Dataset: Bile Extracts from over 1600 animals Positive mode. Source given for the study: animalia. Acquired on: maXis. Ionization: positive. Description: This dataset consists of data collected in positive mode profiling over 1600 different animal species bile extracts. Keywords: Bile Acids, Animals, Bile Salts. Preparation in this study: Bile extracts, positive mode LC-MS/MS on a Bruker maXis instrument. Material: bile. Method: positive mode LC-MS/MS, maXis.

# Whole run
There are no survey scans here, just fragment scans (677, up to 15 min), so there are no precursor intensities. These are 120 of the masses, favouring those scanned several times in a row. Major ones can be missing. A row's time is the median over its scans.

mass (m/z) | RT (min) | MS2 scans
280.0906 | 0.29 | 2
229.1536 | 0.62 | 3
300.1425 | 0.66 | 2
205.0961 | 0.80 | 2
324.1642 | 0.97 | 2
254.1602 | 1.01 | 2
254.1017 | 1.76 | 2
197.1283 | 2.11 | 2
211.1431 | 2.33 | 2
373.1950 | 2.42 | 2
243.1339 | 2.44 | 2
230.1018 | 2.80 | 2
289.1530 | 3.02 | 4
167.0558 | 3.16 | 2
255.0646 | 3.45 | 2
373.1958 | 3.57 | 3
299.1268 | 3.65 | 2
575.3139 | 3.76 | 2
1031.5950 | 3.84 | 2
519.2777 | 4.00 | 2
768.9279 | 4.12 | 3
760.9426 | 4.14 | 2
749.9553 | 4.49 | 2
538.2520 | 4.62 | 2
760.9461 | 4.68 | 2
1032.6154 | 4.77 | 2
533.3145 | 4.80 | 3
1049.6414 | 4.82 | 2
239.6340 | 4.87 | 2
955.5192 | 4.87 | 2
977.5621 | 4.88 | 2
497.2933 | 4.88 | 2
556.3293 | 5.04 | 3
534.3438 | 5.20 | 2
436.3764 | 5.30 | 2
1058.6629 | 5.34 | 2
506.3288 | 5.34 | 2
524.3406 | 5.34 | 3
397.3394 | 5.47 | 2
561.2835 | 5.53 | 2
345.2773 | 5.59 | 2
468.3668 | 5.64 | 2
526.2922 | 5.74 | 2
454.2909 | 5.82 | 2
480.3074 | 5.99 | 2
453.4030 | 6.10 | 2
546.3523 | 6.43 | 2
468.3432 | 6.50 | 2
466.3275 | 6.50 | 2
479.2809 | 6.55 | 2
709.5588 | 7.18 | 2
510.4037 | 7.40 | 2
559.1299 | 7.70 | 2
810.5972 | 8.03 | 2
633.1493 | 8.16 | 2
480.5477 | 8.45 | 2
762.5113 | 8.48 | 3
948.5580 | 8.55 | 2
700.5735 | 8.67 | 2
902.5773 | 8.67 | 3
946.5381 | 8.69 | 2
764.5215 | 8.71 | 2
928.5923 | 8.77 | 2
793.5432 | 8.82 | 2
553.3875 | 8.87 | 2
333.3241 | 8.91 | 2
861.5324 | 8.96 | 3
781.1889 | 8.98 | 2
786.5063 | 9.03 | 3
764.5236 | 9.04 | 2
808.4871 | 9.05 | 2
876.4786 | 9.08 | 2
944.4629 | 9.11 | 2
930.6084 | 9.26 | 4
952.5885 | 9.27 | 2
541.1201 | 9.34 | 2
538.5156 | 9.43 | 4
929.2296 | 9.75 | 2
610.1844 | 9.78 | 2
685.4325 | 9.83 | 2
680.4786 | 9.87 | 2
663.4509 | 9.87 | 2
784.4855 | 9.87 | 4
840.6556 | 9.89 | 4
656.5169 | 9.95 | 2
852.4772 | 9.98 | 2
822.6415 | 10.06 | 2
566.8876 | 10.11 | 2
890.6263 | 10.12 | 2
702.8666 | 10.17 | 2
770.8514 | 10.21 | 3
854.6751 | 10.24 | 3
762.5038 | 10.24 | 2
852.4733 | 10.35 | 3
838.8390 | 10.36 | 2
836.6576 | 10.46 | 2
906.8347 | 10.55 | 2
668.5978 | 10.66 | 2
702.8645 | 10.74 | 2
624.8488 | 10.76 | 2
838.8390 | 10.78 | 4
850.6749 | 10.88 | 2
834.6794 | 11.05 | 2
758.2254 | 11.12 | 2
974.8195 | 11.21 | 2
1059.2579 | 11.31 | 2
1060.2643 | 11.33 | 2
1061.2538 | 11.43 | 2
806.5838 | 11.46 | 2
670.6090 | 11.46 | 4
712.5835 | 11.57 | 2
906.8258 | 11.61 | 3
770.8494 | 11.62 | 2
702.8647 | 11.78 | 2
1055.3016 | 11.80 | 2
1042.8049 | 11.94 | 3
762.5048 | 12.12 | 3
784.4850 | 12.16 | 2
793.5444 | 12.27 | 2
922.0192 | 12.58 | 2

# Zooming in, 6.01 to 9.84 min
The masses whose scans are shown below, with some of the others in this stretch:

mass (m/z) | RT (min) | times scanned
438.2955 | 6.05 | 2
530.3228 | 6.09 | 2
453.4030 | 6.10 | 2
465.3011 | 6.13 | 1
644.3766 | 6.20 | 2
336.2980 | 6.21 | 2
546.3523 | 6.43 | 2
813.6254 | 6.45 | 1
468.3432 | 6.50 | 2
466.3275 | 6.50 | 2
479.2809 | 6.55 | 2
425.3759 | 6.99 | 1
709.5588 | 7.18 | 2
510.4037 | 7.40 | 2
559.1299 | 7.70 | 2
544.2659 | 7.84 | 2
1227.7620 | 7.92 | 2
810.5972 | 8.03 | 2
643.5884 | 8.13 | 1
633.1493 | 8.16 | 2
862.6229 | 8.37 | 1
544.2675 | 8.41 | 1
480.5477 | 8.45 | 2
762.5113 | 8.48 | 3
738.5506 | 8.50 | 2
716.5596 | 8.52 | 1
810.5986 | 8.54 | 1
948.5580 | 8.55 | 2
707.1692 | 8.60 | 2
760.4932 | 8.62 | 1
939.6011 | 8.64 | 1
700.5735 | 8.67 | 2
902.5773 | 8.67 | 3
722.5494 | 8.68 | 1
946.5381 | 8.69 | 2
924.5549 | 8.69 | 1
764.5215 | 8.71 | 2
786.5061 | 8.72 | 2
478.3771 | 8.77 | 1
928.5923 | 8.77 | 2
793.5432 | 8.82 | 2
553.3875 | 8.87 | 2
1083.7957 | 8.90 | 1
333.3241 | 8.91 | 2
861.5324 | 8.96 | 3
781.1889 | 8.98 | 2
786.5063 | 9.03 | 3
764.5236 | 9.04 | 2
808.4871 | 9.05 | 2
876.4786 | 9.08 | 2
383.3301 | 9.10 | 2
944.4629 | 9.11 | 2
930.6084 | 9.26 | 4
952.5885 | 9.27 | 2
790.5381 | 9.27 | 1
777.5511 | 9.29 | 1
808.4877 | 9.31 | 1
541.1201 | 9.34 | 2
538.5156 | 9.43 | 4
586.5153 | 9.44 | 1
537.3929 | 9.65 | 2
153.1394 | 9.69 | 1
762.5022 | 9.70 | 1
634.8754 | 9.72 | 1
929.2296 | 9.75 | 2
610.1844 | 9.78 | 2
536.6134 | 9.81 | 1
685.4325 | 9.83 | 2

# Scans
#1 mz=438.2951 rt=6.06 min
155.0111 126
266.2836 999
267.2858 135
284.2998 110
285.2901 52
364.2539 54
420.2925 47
Likely the lipid LPE O-16:1 (C21H44NO6P, [M+H]+). This scan alone may not settle the call. (p = 0.86).
Peak formulas, by exact mass:
266.2836 C18H36N+

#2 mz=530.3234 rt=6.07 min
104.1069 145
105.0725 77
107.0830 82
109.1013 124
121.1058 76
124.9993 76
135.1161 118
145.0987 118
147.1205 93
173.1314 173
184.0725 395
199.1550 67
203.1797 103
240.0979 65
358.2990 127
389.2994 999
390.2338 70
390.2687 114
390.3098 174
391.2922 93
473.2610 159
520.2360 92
Tentative composition C27H49NO7P+. (p = 0.84).
Peak formulas, by exact mass:
473.2610 C24H42O7P+
390.3098 C21H45NO3P+
240.0979 C8H19NO5P+
203.1797 C15H23+
184.0725 C5H15NO4P+
173.1314 C13H17+
135.1161 C10H15+
124.9993 C2H6O4P+
109.1013 C8H13+
104.1069 C5H14NO+

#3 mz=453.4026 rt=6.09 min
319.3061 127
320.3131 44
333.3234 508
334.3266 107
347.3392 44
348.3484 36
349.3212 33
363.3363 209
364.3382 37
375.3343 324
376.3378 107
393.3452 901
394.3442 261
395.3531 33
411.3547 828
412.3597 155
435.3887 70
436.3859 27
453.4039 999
Formula only (level 4): C27H52N2O3, [M+H]+.
Peak formulas, by exact mass:
453.4039 precursor
411.3547 C24H47N2O3+
393.3452 C24H45N2O2+
375.3343 C24H43N2O+
363.3363 C23H43N2O+
347.3392 C23H43N2+
333.3234 C22H41N2+

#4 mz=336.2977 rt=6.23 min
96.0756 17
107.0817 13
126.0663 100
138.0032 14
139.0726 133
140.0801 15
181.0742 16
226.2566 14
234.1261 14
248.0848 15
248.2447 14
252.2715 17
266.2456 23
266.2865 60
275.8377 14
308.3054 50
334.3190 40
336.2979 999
Tentative composition C20H38N3O+. This scan alone may not settle the call. (p = 0.64).
Peak formulas, by exact mass:
336.2979 precursor
308.3054 C19H38N3+
266.2456 C17H32NO+
140.0801 C6H10N3O+
139.0726 C6H9N3O+•
126.0663 C5H8N3O+

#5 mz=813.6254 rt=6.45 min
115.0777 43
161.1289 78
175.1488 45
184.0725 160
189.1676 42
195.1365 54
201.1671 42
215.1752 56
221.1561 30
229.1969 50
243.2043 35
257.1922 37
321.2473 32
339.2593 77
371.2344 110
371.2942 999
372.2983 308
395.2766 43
The ion is C50H85O8+. (p = 1.00).
Peak formulas, by exact mass:
395.2766 C23H39O5+
371.2942 C25H39O2+
371.2344 C27H31O+
195.1365 C12H19O2+
175.1488 C13H19+

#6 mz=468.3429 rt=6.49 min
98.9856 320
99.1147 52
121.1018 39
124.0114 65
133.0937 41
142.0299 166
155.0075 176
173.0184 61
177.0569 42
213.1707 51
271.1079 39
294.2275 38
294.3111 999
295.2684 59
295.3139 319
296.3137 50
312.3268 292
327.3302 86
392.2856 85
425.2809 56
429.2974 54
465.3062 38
The ion is C23H51NO6P+. This scan alone may not settle the call.

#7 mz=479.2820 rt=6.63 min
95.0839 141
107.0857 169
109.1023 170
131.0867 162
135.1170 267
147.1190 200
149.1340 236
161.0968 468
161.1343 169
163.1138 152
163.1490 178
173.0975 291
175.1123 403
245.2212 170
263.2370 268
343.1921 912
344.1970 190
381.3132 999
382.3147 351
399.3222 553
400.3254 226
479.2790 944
Tentative composition C27H43O5S+. (p = 0.69). Class: Steroids and steroid derivatives.
Chance of each structure for C27H42O5S [M+H]+:
CC(CCCC(C)C1CCC2C3C=CC4=CC(=O)CCC4(C)C3CCC12C)COS(=O)(=O)O (in silico): 11%
not listed: 89%
Peak formulas, by exact mass:
479.2790 precursor
399.3222 C27H43O2+
381.3132 C27H41O+
343.1921 C18H31O4S+
263.2370 C18H31O+
175.1123 C12H15O+
163.1138 C8H19OS+
161.1343 C9H21S+
161.0968 C11H13O+
147.1190 C8H19S+
135.1170 C10H15+
107.0857 C8H11+

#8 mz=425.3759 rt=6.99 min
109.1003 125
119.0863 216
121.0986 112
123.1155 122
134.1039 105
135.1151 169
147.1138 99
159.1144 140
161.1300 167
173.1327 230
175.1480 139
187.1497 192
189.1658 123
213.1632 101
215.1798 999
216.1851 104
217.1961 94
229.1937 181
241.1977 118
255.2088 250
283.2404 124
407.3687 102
The ion is C30H49O+. (p = 1.00).
Peak formulas, by exact mass:
407.3687 C30H47+
283.2404 C21H31+
255.2088 C19H27+
229.1937 C17H25+
215.1798 C16H23+
213.1632 C16H21+
175.1480 C13H19+
173.1327 C13H17+
123.1155 C9H15+
119.0863 C9H11+
109.1003 C8H13+

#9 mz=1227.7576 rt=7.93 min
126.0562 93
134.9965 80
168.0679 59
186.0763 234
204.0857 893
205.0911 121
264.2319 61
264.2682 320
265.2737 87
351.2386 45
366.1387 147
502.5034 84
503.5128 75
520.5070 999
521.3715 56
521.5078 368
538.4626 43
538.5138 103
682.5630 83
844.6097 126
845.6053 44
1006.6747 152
The ion is C60H111N2O23+. (p = 0.92). Class: Sphingolipids.
Peak formulas, by exact mass:
845.6053 C45H85N2O12+
844.6097 C46H86NO12+
366.1387 C14H24NO10+
264.2682 C18H34N+
264.2319 C17H30NO+
204.0857 C8H14NO5+
186.0763 C8H12NO4+

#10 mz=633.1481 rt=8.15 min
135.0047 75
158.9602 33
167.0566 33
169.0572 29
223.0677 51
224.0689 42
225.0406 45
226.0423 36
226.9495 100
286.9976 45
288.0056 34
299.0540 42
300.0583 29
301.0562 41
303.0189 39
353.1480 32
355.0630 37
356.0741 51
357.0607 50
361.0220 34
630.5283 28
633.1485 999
Likely siloxane background ion. This scan alone may not settle the call. (p = 0.93)

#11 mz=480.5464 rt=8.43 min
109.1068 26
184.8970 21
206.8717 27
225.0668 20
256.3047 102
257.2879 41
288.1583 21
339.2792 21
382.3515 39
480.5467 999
Tentative composition C33H70N+. This scan alone may not settle the call.

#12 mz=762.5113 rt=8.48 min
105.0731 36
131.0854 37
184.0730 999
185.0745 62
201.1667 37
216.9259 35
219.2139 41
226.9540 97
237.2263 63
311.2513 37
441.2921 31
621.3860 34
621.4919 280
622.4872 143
The ion is C43H73NO8P+. (p = 0.98).
Peak formulas, by exact mass:
184.0730 C5H15NO4P+

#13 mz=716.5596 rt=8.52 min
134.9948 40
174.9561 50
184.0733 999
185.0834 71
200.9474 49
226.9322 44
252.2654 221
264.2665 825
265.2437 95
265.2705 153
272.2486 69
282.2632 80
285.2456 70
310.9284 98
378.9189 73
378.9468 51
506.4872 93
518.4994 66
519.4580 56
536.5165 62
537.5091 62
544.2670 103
ether phosphatidylcholine; PC O-32:2; C40H78NO7P; [M+H]+. Sum composition; the individual chains are not resolved.
Peak formulas, by exact mass:
536.5165 C38H66N+
264.2665 C18H34N+
184.0733 C5H15NO4P+

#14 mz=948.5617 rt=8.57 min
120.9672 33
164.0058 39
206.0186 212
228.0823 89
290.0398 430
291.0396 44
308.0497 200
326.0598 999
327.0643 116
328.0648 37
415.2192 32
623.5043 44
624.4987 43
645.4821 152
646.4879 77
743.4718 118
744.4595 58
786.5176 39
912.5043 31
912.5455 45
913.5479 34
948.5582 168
Likely formula C49H84NO13P ([M+Na]+, ion C49H84NNaO13P+). (p = 0.89).
Chance of each structure for C49H84NO13P [M+Na]+:
CCC=CCC=CCC=CCC=CCC=CCC=CCCC(=O)OC(COC(=O)CCCCCCCCCCCCCCC)COP(=O)(O)OCCNCC1(O)OCC(O)C(O)C1O: 46%
CCCCCC=CCC=CCC=CCC=CCCCC(=O)OC(COC(=O)CCCCCCCC=CCC=CCCCCC)COP(=O)(O)OCCNCC1(O)OCC(O)C(O)C1O: 7%
not listed: 47%
Peak formulas, by exact mass:
948.5582 precursor
228.0823 C8H15NNaO5+
206.0186 C4H10NNaO5P+

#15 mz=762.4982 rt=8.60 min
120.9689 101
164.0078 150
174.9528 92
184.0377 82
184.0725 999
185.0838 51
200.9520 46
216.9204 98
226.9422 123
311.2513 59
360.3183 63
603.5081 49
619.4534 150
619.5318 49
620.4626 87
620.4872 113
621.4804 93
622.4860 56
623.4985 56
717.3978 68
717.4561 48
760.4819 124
Tentative composition C43H73NO8P+. This scan alone may not settle the call. (p = 0.65).
Peak formulas, by exact mass:
623.4985 C41H67O4+
603.5081 C42H67O2+
184.0725 C5H15NO4P+
120.9689 C2H2O4P+

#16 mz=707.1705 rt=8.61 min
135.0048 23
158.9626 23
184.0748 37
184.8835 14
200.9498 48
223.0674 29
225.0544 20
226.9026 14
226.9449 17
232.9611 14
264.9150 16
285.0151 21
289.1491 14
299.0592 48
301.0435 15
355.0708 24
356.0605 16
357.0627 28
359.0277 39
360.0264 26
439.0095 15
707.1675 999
Likely siloxane background ion. This scan alone may not settle the call. (p = 0.92)

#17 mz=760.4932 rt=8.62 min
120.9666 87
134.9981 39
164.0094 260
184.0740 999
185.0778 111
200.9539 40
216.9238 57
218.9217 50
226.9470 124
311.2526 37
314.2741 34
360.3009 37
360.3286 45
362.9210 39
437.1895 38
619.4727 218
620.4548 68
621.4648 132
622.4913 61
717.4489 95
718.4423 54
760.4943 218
Formula only (level 4): ion C43H71NO8P+; adduct uncertain.
Peak formulas, by exact mass:
760.4943 precursor
718.4423 C40H65NO8P+
717.4489 C41H66O8P+
619.4727 C41H63O4+
164.0094 C4H7NO4P+

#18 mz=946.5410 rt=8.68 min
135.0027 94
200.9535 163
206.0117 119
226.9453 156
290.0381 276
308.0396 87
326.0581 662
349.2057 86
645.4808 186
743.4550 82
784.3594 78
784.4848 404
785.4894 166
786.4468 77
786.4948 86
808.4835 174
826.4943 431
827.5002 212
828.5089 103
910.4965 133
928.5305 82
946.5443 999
Precursor loses H2O to 928.5305, C6H10O5 to 784.4848.

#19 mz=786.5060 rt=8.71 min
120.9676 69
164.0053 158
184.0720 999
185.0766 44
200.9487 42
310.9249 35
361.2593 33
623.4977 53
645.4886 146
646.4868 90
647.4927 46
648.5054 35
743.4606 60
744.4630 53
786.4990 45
Tentative composition C43H74NNaO8P+. (p = 0.52).
Peak formulas, by exact mass:
786.4990 precursor
743.4606 C41H69NaO8P+
120.9676 C2H2O4P+

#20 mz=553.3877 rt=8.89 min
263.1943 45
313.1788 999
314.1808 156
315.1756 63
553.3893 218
Likely formula C30H58O5S ([M+Na]+, ion C30H58NaO5S+). (p = 0.71).
Chance of each structure for C30H58O5S [M+Na]+:
Didodecyl 3,3'-sulphinylbispropionate, CCCCCCCCCCCCOC(=O)CC[S+]([O-])CCC(=O)OCCCCCCCCCCCC: 37%
not listed: 63%
Peak formulas, by exact mass:
553.3893 precursor
313.1788 C15H30NaO3S+

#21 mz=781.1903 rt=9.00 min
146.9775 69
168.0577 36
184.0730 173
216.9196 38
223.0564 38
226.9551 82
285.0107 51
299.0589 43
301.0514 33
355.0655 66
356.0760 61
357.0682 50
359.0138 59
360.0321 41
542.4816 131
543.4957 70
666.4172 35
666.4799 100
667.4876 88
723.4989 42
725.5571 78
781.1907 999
Likely siloxane background ion. This scan alone may not settle the call. (p = 0.92)

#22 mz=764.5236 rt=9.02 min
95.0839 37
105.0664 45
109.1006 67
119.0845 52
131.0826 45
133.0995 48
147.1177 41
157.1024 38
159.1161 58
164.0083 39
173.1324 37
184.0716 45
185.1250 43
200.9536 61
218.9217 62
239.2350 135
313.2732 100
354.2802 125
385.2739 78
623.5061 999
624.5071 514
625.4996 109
PE 38:6, C43H74NO8P, [M+H]+; phosphatidylethanolamine by its class-specific fragments. Sum composition; the individual chains are not resolved.
Peak formulas, by exact mass:
624.5071 C37H71NO4P+
623.5061 C41H67O4+
385.2739 C25H37O3+
354.2802 C24H36NO+
313.2732 C19H37O3+
239.2350 C16H31O+
159.1161 C12H15+
133.0995 C10H13+
119.0845 C9H11+
109.1006 C8H13+

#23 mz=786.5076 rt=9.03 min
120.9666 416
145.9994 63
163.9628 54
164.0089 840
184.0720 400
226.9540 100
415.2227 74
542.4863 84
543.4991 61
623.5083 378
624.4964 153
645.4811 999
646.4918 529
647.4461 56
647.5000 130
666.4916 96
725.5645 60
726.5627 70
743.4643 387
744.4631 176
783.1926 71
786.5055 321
Appears at about the same time as scan 22, and the two masses fit one molecule, C43H74NO8P, as [M+H]+ there and [M+Na]+ here. The ion is then C43H74NNaO8P+.
Peak formulas, by exact mass:
786.5055 precursor
744.4631 C41H70NaO8P+•
743.4643 C41H69NaO8P+
145.9994 C4H5NO3P+

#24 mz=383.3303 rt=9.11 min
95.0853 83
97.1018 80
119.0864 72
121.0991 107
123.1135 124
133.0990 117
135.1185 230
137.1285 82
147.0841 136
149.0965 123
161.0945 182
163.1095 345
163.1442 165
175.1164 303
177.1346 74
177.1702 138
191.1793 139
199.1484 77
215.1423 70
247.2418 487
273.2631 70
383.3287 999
The ion is C27H43O+. This scan alone may not settle the call.

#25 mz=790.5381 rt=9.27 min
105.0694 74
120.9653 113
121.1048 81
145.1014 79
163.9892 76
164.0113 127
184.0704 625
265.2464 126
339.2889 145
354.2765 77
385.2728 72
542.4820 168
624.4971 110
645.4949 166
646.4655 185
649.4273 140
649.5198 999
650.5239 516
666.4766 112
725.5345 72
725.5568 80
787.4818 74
The ion is C45H77NO8P+. (p = 0.99).
Peak formulas, by exact mass:
666.4766 C42H67O4P+•
650.5239 C39H73NO4P+
649.5198 C43H69O4+
339.2889 C21H39O3+
145.1014 C11H13+
105.0694 C8H9+

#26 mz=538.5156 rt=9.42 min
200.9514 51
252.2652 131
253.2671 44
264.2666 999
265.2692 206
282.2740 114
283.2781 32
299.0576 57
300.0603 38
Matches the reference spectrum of Cer 18:1;O2/16:0: C34H67NO3, ion [M+H]+.
Peak formulas, by exact mass:
264.2666 C18H34N+

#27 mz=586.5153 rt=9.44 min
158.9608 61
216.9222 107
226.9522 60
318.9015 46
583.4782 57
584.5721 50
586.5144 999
Tentative composition C36H69NNaO3+. Another ion of the same compound would help confirm this.

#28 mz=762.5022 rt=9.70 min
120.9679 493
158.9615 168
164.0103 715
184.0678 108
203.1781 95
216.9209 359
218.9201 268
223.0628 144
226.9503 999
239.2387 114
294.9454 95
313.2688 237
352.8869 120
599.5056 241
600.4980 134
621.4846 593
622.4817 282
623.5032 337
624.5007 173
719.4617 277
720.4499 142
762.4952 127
Tentative composition C41H74NNaO8P+. (p = 0.77).
Peak formulas, by exact mass:
762.4952 precursor
720.4499 C38H68NNaO8P+
719.4617 C39H69NaO8P+
624.5007 C40H66NO4+
599.5056 C39H67O4+
203.1781 C15H23+
120.9679 C2H2O4P+

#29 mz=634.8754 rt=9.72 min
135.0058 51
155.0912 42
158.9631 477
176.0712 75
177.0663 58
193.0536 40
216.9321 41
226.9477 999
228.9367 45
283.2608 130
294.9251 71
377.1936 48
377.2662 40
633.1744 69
Likely salt cluster ion. (p = 0.80)

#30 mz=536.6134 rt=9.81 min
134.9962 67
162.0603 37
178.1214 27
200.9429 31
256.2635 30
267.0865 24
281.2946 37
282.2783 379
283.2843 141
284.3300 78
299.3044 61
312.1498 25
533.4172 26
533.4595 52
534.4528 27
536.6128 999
Tentative composition C37H78N+.

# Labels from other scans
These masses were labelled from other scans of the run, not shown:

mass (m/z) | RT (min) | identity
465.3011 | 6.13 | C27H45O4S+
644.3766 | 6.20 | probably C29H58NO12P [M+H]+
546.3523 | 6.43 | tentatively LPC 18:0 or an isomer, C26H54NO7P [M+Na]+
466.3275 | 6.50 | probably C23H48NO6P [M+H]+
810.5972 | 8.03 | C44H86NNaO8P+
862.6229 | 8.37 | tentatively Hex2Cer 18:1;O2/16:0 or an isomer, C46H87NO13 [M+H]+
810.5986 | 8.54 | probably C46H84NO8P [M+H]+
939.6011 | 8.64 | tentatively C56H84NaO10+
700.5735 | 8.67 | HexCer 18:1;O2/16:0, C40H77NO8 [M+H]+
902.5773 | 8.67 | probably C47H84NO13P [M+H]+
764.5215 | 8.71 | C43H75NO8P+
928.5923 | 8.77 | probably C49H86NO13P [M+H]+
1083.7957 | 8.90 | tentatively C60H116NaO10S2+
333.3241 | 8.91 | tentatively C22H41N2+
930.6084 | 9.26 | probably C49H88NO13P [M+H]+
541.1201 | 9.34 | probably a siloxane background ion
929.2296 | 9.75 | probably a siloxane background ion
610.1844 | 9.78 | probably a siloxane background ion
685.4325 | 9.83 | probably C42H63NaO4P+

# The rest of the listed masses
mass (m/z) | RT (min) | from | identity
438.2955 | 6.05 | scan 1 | likely LPE O-16:1, C21H44NO6P [M+H]+
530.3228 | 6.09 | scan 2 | tentatively C27H49NO7P+
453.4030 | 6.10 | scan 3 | probably C27H52N2O3 [M+H]+
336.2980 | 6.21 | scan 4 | tentatively C20H38N3O+
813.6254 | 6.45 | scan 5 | C50H85O8+
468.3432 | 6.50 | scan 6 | probably C23H51NO6P+
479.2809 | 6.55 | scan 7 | tentatively C27H43O5S+
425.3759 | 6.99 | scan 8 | C30H49O+
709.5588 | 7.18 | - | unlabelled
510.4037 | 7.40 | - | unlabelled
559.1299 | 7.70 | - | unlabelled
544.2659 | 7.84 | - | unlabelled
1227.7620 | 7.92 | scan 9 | C60H111N2O23+
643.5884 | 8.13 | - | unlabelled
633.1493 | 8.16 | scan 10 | probably a siloxane background ion
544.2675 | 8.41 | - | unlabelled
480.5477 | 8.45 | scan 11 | tentatively C33H70N+
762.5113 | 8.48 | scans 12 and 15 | C43H73NO8P+
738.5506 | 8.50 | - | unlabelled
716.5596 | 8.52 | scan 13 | PC O-32:2, C40H78NO7P [M+H]+
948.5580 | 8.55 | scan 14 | probably C49H84NO13P [M+Na]+
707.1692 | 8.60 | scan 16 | probably a siloxane background ion
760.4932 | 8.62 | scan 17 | C43H71NO8P+
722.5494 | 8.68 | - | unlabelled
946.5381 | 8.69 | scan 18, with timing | probably [M+2Na-H]+ of the molecule that gives 902.5773 (C47H84NO13P)
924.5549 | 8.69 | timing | probably [M+Na]+ of the molecule that gives 902.5773 (C47H84NO13P)
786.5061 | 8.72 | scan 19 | tentatively C43H74NNaO8P+
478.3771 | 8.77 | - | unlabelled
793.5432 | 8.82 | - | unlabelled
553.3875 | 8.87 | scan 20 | probably C30H58O5S [M+Na]+
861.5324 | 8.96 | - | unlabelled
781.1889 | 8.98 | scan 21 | probably a siloxane background ion
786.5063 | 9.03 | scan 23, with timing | probably [M+Na]+ of the molecule that gives 764.5236 (PE 38:6)
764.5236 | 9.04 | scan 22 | PE 38:6, C43H74NO8P [M+H]+
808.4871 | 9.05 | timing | probably [M+2Na-H]+ of the molecule that gives 764.5236 (PE 38:6)
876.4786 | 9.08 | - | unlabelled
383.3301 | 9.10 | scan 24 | probably C27H43O+
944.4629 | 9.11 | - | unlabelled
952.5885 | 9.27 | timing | probably [M+Na]+ of the molecule that gives 930.6084 (C49H88NO13P)
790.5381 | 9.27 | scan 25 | C45H77NO8P+
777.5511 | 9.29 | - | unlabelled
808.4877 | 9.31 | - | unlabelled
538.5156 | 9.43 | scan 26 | putatively Cer 18:1;O2/16:0, C34H67NO3 [M+H]+
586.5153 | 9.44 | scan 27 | tentatively C36H69NNaO3+
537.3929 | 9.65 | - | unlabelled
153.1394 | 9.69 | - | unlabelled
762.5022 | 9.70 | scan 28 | tentatively C41H74NNaO8P+
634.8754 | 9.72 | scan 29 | probably a salt cluster ion
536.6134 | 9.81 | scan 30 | tentatively C37H78N+

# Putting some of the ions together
- At 8.67 min, 3 masses probably come from one molecule, C47H84NO13P: 902.5773 [M+H]+, 924.5549 [M+Na]+ and 946.5381 [M+2Na-H]+.
- At 9.04 min, 3 masses probably come from one molecule, PE 38:6 (C43H74NO8P): 764.5236 [M+H]+, 786.5063 [M+Na]+ and 808.4871 [M+2Na-H]+.
- At 9.26 min, 2 masses probably come from one molecule, C49H88NO13P: 930.6084 [M+H]+ and 952.5885 [M+Na]+.